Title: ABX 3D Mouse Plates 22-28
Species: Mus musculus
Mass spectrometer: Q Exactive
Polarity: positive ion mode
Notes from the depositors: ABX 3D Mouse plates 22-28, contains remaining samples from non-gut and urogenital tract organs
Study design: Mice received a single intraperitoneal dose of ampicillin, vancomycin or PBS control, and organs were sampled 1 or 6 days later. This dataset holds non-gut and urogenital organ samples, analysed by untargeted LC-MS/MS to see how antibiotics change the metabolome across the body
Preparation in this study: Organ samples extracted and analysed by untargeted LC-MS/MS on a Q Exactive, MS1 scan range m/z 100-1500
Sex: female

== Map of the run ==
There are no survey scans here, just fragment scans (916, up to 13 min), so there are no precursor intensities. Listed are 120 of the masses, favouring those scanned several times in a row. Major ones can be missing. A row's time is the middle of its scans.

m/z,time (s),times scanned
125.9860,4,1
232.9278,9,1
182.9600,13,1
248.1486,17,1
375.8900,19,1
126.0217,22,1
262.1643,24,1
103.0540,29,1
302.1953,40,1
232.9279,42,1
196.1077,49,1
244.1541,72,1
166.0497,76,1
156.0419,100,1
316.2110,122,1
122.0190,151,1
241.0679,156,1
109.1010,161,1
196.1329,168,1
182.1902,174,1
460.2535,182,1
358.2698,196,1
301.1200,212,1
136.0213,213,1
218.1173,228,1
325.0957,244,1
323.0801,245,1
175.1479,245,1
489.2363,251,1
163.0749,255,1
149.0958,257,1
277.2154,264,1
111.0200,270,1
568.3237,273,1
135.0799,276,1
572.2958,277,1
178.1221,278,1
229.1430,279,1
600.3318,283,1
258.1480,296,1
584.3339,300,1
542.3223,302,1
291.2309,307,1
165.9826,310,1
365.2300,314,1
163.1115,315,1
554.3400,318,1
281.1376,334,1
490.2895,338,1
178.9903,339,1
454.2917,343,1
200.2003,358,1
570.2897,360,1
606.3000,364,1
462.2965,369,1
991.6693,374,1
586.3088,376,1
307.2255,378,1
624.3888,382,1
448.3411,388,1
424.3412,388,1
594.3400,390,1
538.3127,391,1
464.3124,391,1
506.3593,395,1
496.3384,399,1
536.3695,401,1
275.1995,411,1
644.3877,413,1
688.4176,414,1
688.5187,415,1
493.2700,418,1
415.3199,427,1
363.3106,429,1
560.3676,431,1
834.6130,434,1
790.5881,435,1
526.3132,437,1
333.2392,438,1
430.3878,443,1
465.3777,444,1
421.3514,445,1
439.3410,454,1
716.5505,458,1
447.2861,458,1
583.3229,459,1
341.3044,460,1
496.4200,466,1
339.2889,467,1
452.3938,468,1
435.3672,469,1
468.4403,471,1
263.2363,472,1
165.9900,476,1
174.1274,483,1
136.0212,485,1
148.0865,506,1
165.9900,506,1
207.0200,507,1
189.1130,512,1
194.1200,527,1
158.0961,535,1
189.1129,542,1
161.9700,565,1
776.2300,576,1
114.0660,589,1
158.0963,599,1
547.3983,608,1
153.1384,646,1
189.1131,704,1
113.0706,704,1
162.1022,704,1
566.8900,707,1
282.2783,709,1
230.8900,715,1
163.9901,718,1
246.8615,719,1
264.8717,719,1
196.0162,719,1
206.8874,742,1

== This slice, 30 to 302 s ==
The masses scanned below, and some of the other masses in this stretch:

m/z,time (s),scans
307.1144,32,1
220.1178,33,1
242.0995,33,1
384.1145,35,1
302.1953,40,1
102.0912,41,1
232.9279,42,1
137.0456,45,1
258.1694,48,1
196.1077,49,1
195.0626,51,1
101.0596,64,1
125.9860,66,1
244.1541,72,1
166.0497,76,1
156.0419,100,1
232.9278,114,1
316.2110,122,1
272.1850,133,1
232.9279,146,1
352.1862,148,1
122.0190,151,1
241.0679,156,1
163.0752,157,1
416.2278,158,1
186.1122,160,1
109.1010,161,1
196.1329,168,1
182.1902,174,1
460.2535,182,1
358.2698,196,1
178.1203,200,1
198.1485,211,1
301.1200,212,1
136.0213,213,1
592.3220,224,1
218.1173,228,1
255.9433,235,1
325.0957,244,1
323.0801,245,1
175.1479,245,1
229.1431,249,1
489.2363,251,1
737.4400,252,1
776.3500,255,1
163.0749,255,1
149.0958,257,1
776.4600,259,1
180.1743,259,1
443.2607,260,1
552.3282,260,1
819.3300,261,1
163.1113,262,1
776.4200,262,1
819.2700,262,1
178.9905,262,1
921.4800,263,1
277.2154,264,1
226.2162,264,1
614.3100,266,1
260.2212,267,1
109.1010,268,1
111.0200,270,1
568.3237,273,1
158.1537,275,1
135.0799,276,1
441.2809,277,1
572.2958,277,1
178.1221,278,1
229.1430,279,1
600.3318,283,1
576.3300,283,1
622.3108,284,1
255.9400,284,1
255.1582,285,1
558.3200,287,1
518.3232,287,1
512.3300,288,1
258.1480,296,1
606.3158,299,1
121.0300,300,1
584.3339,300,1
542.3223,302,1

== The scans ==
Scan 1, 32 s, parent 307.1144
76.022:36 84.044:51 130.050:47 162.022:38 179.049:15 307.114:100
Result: Ion formula C14H20NaO6+; adduct and structure open. This ion alone may not settle the call. Some main peaks are unassigned, so the spectrum may be mixed.

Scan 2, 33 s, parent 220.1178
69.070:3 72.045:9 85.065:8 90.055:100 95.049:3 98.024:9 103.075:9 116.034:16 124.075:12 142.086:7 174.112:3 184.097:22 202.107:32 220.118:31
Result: C9H17NO5, seen as [M+H]+. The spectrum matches pantothenic acid, CC(C)(CO)C(O)C(=O)NCCC(=O)O (MSI level 2). Belongs to Organic oxygen compounds / Organooxygen compounds.
Peak assignments: 220.118 C9H18NO5+ precursor; 202.107 C9H16NO4+ (loss of H2O); 184.097 C9H14NO3+ (loss of 2 H2O); 174.112 C8H16NO3+ (loss of CH2O2); 142.086 C7H12NO2+ (loss of C2H6O3); 124.075 C7H10NO+; 116.034 C4H6NO3+; 103.075 C5H11O2+; 98.024 C4H4NO2+; 95.049 C6H7O+; 90.055 C3H8NO2+; 85.065 C5H9O+; 72.045 C3H6NO+; 69.070 C5H9+

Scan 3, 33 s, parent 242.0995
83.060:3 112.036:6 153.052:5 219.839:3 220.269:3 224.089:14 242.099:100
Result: Comes out with scan 2, and the two masses fit one molecule, C9H17NO5, as [M+H]+ there and [M+Na]+ here. Likely pantothenic acid, CC(C)(CO)C(O)C(=O)NCCC(=O)O (C9H17NO5, [M+Na]+).
Peak assignments: 242.099 C9H17NNaO5+ precursor; 224.089 C9H15NNaO4+ (loss of H2O); 153.052 C6H10NaO3+ (loss of C3H7NO2); 112.036 C3H7NNaO2+
Structure candidates for C9H17NO5 [M+Na]+, most likely first: pantothenic acid, CC(C)(CO)C(O)C(=O)NCCC(=O)O: 82%; something else: 18%

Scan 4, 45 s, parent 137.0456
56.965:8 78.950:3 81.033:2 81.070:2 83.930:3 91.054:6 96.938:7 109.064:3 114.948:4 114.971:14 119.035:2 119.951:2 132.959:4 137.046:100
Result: Ion C5H5N4O+, likely [M+H]+ of C5H4N4O; structure open.

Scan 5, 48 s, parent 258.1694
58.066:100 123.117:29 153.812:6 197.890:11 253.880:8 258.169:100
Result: Ion C13H24NO4+, likely [M+H]+ of C13H23NO4; structure open.
Peak assignments: 258.169 C13H24NO4+ precursor; 123.117 C9H15+; 58.066 C3H8N+
Structure candidates for C13H23NO4 [M+H]+, most likely first: 4-oxo-4-(2,2,6,6-tetramethylpiperidin-4-yl)oxybutanoic acid, CC1(C)CC(OC(=O)CCC(=O)O)CC(C)(C)N1: 12%; COC(=O)CC(=O)OC1CC(C)(C)NC(C)(C)C1: 4%; something else: 84%

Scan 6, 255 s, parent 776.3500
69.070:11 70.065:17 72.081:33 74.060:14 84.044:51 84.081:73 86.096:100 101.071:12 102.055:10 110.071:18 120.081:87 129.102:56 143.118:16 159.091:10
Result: Fragments with one fitting formula: 159.091 C10H11N2+, 143.118 C7H15N2O+, 129.102 C6H13N2O+, 120.081 C8H10N+, 110.071 C5H8N3+, 102.055 C4H8NO2+, 101.071 C4H9N2O+, 86.096 C5H12N+, 84.081 C5H10N+, 84.044 C4H6NO+, 74.060 C3H8NO+, 72.081 C4H10N+, 70.065 C4H8N+, 69.070 C5H9+. Often a marker: 120.081 (phenylalanine immonium), 110.071 (histidine immonium), 86.096 (leucine or isoleucine immonium); isomers are possible.

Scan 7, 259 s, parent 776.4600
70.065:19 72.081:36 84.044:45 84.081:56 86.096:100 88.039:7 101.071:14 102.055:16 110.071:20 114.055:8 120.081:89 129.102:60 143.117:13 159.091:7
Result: Fragments with one fitting formula: 159.091 C10H11N2+, 143.117 C7H15N2O+, 129.102 C6H13N2O+, 120.081 C8H10N+, 114.055 C5H8NO2+, 110.071 C5H8N3+, 102.055 C4H8NO2+, 101.071 C4H9N2O+, 88.039 C3H6NO2+, 86.096 C5H12N+, 84.081 C5H10N+, 84.044 C4H6NO+, 72.081 C4H10N+, 70.065 C4H8N+. Often a marker: 120.081 (phenylalanine immonium), 110.071 (histidine immonium), 86.096 (leucine or isoleucine immonium); isomers are possible.

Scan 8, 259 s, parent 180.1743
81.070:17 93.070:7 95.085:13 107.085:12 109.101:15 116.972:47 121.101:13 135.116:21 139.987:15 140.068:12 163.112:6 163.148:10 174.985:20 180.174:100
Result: Tentative composition C12H22N+. May be an in-source fragment.

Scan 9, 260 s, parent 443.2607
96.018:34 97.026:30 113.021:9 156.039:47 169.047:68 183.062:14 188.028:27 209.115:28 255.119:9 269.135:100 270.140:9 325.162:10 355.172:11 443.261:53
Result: Tentative composition C21H40NaO8+. This ion alone may not settle the call.
Peak assignments: 443.261 C21H40NaO8+ precursor; 355.172 C16H28NaO7+ (loss of C5H12O); 325.162 C15H26NaO6+; 269.135 C12H22NaO5+; 255.119 C11H20NaO5+; 209.115 C10H18NaO3+; 183.062 C7H12NaO4+; 169.047 C6H10NaO4+; 113.021 C3H6NaO3+; 97.026 C3H6NaO2+

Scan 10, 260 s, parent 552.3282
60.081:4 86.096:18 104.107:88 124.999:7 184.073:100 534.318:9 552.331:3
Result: A weak lead: LPC 18:2;O2, C26H50NO9P, [M+H]+.
Peak assignments: 552.331 C26H51NO9P+ precursor; 534.318 C26H49NO8P+ (loss of H2O); 184.073 C5H15NO4P+; 124.999 C2H6O4P+; 104.107 C5H14NO+; 86.096 C5H12N+

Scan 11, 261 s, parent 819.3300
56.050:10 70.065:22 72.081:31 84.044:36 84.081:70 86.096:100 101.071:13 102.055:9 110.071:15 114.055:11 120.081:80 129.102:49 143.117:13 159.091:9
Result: Fragments with one fitting formula: 159.091 C10H11N2+, 143.117 C7H15N2O+, 129.102 C6H13N2O+, 120.081 C8H10N+, 114.055 C5H8NO2+, 110.071 C5H8N3+, 102.055 C4H8NO2+, 101.071 C4H9N2O+, 86.096 C5H12N+, 84.081 C5H10N+, 84.044 C4H6NO+, 72.081 C4H10N+, 70.065 C4H8N+, 56.050 C3H6N+. Often a marker: 120.081 (phenylalanine immonium), 110.071 (histidine immonium), 86.096 (leucine or isoleucine immonium); isomers are possible.

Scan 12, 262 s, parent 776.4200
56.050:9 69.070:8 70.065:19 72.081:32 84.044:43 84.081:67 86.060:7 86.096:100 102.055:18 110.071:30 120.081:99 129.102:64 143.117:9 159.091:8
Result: Fragments with one fitting formula: 159.091 C10H11N2+, 143.117 C7H15N2O+, 129.102 C6H13N2O+, 120.081 C8H10N+, 110.071 C5H8N3+, 102.055 C4H8NO2+, 86.096 C5H12N+, 86.060 C4H8NO+, 84.081 C5H10N+, 84.044 C4H6NO+, 72.081 C4H10N+, 70.065 C4H8N+, 69.070 C5H9+, 56.050 C3H6N+. Often a marker: 120.081 (phenylalanine immonium), 110.071 (histidine immonium), 86.096 (leucine or isoleucine immonium); isomers are possible.

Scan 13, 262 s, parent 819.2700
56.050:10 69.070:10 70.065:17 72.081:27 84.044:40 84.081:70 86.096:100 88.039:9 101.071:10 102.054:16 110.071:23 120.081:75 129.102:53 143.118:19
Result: Fragments with one fitting formula: 143.118 C7H15N2O+, 129.102 C6H13N2O+, 120.081 C8H10N+, 110.071 C5H8N3+, 102.054 C4H8NO2+, 101.071 C4H9N2O+, 88.039 C3H6NO2+, 86.096 C5H12N+, 84.081 C5H10N+, 84.044 C4H6NO+, 72.081 C4H10N+, 70.065 C4H8N+, 69.070 C5H9+, 56.050 C3H6N+. Often a marker: 120.081 (phenylalanine immonium), 110.071 (histidine immonium), 86.096 (leucine or isoleucine immonium); isomers are possible.

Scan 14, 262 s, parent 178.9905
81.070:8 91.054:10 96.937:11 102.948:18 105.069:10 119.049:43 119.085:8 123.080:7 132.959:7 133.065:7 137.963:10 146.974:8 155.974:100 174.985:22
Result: Likely inorganic or metal-containing ion.

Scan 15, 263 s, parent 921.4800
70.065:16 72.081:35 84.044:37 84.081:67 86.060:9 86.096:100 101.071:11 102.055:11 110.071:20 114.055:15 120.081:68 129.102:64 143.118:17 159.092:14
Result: Fragments with one fitting formula: 159.092 C10H11N2+, 143.118 C7H15N2O+, 129.102 C6H13N2O+, 120.081 C8H10N+, 114.055 C5H8NO2+, 110.071 C5H8N3+, 102.055 C4H8NO2+, 101.071 C4H9N2O+, 86.096 C5H12N+, 86.060 C4H8NO+, 84.081 C5H10N+, 84.044 C4H6NO+, 72.081 C4H10N+, 70.065 C4H8N+. Often a marker: 120.081 (phenylalanine immonium), 110.071 (histidine immonium), 86.096 (leucine or isoleucine immonium); isomers are possible.

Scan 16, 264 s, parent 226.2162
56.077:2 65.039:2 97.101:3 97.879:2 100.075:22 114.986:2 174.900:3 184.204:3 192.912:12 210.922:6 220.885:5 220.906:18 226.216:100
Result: Ion formula C14H28NO+; adduct and structure open. This scan alone may not settle the call.

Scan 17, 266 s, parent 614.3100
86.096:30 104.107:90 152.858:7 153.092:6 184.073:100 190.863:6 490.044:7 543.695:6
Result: Tentative composition C30H49NO10P+. Class: Glycerophospholipids.
Peak assignments: 184.073 C5H15NO4P+; 153.092 C9H13O2+; 104.107 C5H14NO+; 86.096 C5H12N+

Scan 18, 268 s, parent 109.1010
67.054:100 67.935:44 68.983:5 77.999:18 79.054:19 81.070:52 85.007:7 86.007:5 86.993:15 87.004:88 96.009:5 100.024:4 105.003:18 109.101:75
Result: Ion formula C8H13+; adduct and structure open. This scan alone may not settle the call.

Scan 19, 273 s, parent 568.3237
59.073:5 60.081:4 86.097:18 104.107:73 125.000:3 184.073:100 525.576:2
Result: A weak lead: PC 18:1;O2, C26H50NO10P, [M+H]+.
Peak assignments: 184.073 C5H15NO4P+; 104.107 C5H14NO+; 86.097 C5H12N+; 60.081 C3H10N+

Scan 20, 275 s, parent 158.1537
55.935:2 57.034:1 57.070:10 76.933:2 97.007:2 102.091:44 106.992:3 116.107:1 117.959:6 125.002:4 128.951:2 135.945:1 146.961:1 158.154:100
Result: Ion C9H20NO+, likely [M+H]+ of C9H19NO; structure open. This scan alone may not settle the call.
Peak assignments: 158.154 C9H20NO+ precursor; 102.091 C5H12NO+ (loss of C4H8); 57.070 C4H9+

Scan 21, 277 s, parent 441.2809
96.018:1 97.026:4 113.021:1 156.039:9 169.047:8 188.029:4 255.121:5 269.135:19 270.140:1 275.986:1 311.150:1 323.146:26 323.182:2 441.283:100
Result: Candidate ion formulas, none certain: C22H42NaO7+ 0.35.

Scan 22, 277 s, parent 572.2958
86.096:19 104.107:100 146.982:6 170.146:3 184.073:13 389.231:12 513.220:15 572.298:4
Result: Tentative composition C26H48NNaO9P+.
Peak assignments: 572.298 C26H48NNaO9P+ precursor; 513.220 C23H39NaO9P+ (loss of C3H9N); 389.231 C23H33O5+; 146.982 C2H5NaO4P+; 104.107 C5H14NO+; 86.096 C5H12N+

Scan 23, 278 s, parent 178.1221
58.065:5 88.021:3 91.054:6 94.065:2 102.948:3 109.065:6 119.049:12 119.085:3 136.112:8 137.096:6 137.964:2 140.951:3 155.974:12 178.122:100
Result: Ion formula C11H16NO+; adduct and structure open.
Peak assignments: 178.122 C11H16NO+ precursor; 137.096 C9H13O+ (loss of C2H3N); 136.112 C9H14N+ (loss of C2H2O); 119.085 C9H11+ (loss of C2H5NO); 119.049 C8H7O+ (loss of C3H9N); 109.065 C7H9O+ (loss of C4H7N); 94.065 C6H8N+ (loss of C5H8O); 91.054 C7H7+ (loss of C4H9NO); 58.065 C3H8N+

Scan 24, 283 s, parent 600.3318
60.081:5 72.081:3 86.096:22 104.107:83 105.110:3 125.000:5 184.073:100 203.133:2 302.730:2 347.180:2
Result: Fragments with one fitting formula: 104.107 C5H14NO+, 86.096 C5H12N+, 60.081 C3H10N+. Often a marker: 104.107 (choline); isomers are possible.

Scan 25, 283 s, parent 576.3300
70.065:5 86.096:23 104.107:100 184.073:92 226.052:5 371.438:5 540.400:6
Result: Ion C28H51NO9P+, likely [M+H]+ of C28H50NO9P; structure open. Class: Glycerophospholipids.
Peak assignments: 184.073 C5H15NO4P+; 104.107 C5H14NO+; 86.096 C5H12N+; 70.065 C4H8N+

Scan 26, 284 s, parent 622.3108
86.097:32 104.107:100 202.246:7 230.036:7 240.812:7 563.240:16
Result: A weak lead: PC 22:5;O, C30H50NO9P, [M+Na]+.
Peak assignments: 104.107 C5H14NO+; 86.097 C5H12N+

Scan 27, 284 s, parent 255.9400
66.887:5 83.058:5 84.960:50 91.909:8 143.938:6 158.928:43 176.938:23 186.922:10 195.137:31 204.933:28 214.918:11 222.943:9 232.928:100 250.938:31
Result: Likely inorganic or metal-containing ion.

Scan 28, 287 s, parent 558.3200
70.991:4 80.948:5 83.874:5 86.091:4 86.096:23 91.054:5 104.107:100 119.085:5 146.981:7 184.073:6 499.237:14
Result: A weak lead: PC 20:4, C28H48NO8P, [M+H]+. This ion alone may not settle the call.
Peak assignments: 184.073 C5H15NO4P+; 119.085 C9H11+; 104.107 C5H14NO+; 91.054 C7H7+; 86.096 C5H12N+

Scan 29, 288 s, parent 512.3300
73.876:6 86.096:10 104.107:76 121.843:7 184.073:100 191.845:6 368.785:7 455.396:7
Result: Fragments with one fitting formula: 104.107 C5H14NO+, 86.096 C5H12N+. Often a marker: 104.107 (choline); isomers are possible.

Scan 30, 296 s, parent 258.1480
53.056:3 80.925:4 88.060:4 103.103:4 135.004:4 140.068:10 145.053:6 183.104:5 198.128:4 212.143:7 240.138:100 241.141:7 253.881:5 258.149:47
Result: Ion C16H20NO2+, likely [M+H]+ of C16H19NO2; structure open.
Peak assignments: 258.149 C16H20NO2+ precursor; 240.138 C16H18NO+ (loss of H2O); 212.143 C15H18N+ (loss of CH2O2); 198.128 C14H16N+ (loss of C2H4O2)

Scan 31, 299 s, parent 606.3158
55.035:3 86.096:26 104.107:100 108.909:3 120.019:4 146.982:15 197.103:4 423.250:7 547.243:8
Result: A weak lead: LPC 22:6;O, C30H50NO8P, [M+Na]+.
Peak assignments: 547.243 C27H41NaO8P+ (loss of C3H9N); 146.982 C2H5NaO4P+; 104.107 C5H14NO+; 86.096 C5H12N+

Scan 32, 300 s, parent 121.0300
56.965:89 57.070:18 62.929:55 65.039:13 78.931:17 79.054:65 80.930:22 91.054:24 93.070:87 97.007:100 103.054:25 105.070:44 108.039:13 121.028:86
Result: Fragments with one fitting formula: 65.039 C5H5+.

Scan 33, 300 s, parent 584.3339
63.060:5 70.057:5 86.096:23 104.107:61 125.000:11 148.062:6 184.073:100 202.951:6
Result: Appears at about the same time as scan 31, and together they fit one molecule, C30H50NO8P, as [M+Na]+ there and [M+H]+ here. A weak lead: LPC 22:6;O, C30H50NO8P, [M+H]+.
Peak assignments: 184.073 C5H15NO4P+; 125.000 C2H6O4P+; 104.107 C5H14NO+; 86.096 C5H12N+

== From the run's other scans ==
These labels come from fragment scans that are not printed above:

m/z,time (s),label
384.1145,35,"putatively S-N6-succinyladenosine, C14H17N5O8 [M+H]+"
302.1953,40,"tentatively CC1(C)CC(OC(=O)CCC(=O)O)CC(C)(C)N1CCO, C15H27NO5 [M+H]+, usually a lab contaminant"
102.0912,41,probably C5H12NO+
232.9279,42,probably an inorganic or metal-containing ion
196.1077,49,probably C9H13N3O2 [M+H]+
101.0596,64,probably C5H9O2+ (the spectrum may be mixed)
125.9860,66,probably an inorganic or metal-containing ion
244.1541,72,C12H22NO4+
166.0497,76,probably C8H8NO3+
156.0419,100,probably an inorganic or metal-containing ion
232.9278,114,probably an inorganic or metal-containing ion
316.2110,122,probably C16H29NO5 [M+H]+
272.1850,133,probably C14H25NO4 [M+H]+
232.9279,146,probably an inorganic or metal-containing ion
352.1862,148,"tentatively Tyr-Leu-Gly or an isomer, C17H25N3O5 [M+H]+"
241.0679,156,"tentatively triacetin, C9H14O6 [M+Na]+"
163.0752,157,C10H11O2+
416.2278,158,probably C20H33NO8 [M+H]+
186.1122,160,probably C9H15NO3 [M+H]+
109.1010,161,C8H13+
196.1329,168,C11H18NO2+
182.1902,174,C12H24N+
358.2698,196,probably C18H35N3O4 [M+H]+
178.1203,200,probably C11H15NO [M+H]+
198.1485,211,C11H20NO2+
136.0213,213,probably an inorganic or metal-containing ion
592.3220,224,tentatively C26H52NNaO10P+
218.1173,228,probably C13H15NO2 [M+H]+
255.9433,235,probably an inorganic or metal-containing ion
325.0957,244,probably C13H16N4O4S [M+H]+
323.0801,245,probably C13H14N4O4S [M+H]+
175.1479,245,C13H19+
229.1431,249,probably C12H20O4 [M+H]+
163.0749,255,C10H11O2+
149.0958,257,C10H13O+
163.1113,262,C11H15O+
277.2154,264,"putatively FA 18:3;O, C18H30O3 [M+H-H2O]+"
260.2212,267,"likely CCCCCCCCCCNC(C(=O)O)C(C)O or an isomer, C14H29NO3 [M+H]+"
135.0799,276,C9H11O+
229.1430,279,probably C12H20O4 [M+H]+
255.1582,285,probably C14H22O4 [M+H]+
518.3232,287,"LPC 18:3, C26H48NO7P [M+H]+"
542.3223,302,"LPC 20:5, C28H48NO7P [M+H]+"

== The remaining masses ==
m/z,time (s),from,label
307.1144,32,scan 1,probably C14H20NaO6+ (the spectrum may be mixed)
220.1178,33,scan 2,"putatively pantothenic acid, C9H17NO5 [M+H]+"
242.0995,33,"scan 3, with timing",probably [M+Na]+ of the molecule that gives 220.1178 (putatively pantothenic acid)
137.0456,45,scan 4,probably C5H4N4O [M+H]+
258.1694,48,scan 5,probably C13H23NO4 [M+H]+
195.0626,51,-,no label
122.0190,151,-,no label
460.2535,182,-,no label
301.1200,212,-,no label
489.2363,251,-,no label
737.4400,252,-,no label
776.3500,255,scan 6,no label
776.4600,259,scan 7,no label
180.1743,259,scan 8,tentatively C12H22N+
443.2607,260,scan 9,tentatively C21H40NaO8+
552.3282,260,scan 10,"tentatively LPC 18:2;O2, C26H50NO9P [M+H]+"
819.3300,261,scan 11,no label
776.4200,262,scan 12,no label
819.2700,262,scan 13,no label
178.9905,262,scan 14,probably an inorganic or metal-containing ion
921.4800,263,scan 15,no label
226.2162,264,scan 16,probably C14H28NO+
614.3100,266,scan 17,tentatively C30H49NO10P+
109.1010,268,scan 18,probably C8H13+
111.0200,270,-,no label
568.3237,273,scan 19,"tentatively PC 18:1;O2, C26H50NO10P [M+H]+"
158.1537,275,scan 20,probably C9H19NO [M+H]+
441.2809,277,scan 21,no label
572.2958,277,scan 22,tentatively C26H48NNaO9P+
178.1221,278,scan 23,C11H16NO+
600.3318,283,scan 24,no label
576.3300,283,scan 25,probably C28H50NO9P [M+H]+
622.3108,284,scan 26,"tentatively PC 22:5;O, C30H50NO9P [M+Na]+"
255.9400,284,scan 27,probably an inorganic or metal-containing ion
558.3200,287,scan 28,"tentatively PC 20:4, C28H48NO8P [M+H]+"
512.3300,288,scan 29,no label
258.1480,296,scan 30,probably C16H19NO2 [M+H]+
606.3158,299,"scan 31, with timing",probably [M+Na]+ of the molecule that gives 584.3339 (tentatively LPC 22:6;O)
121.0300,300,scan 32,no label
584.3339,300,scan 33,"tentatively LPC 22:6;O, C30H50NO8P [M+H]+"

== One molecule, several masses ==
- At 33 s, 2 masses probably come from one molecule, putatively pantothenic acid (C9H17NO5): 220.1178 [M+H]+ and 242.0995 [M+Na]+.
- At 300 s, 2 masses probably come from one molecule, tentatively LPC 22:6;O (C30H50NO8P): 584.3339 [M+H]+ and 606.3158 [M+Na]+.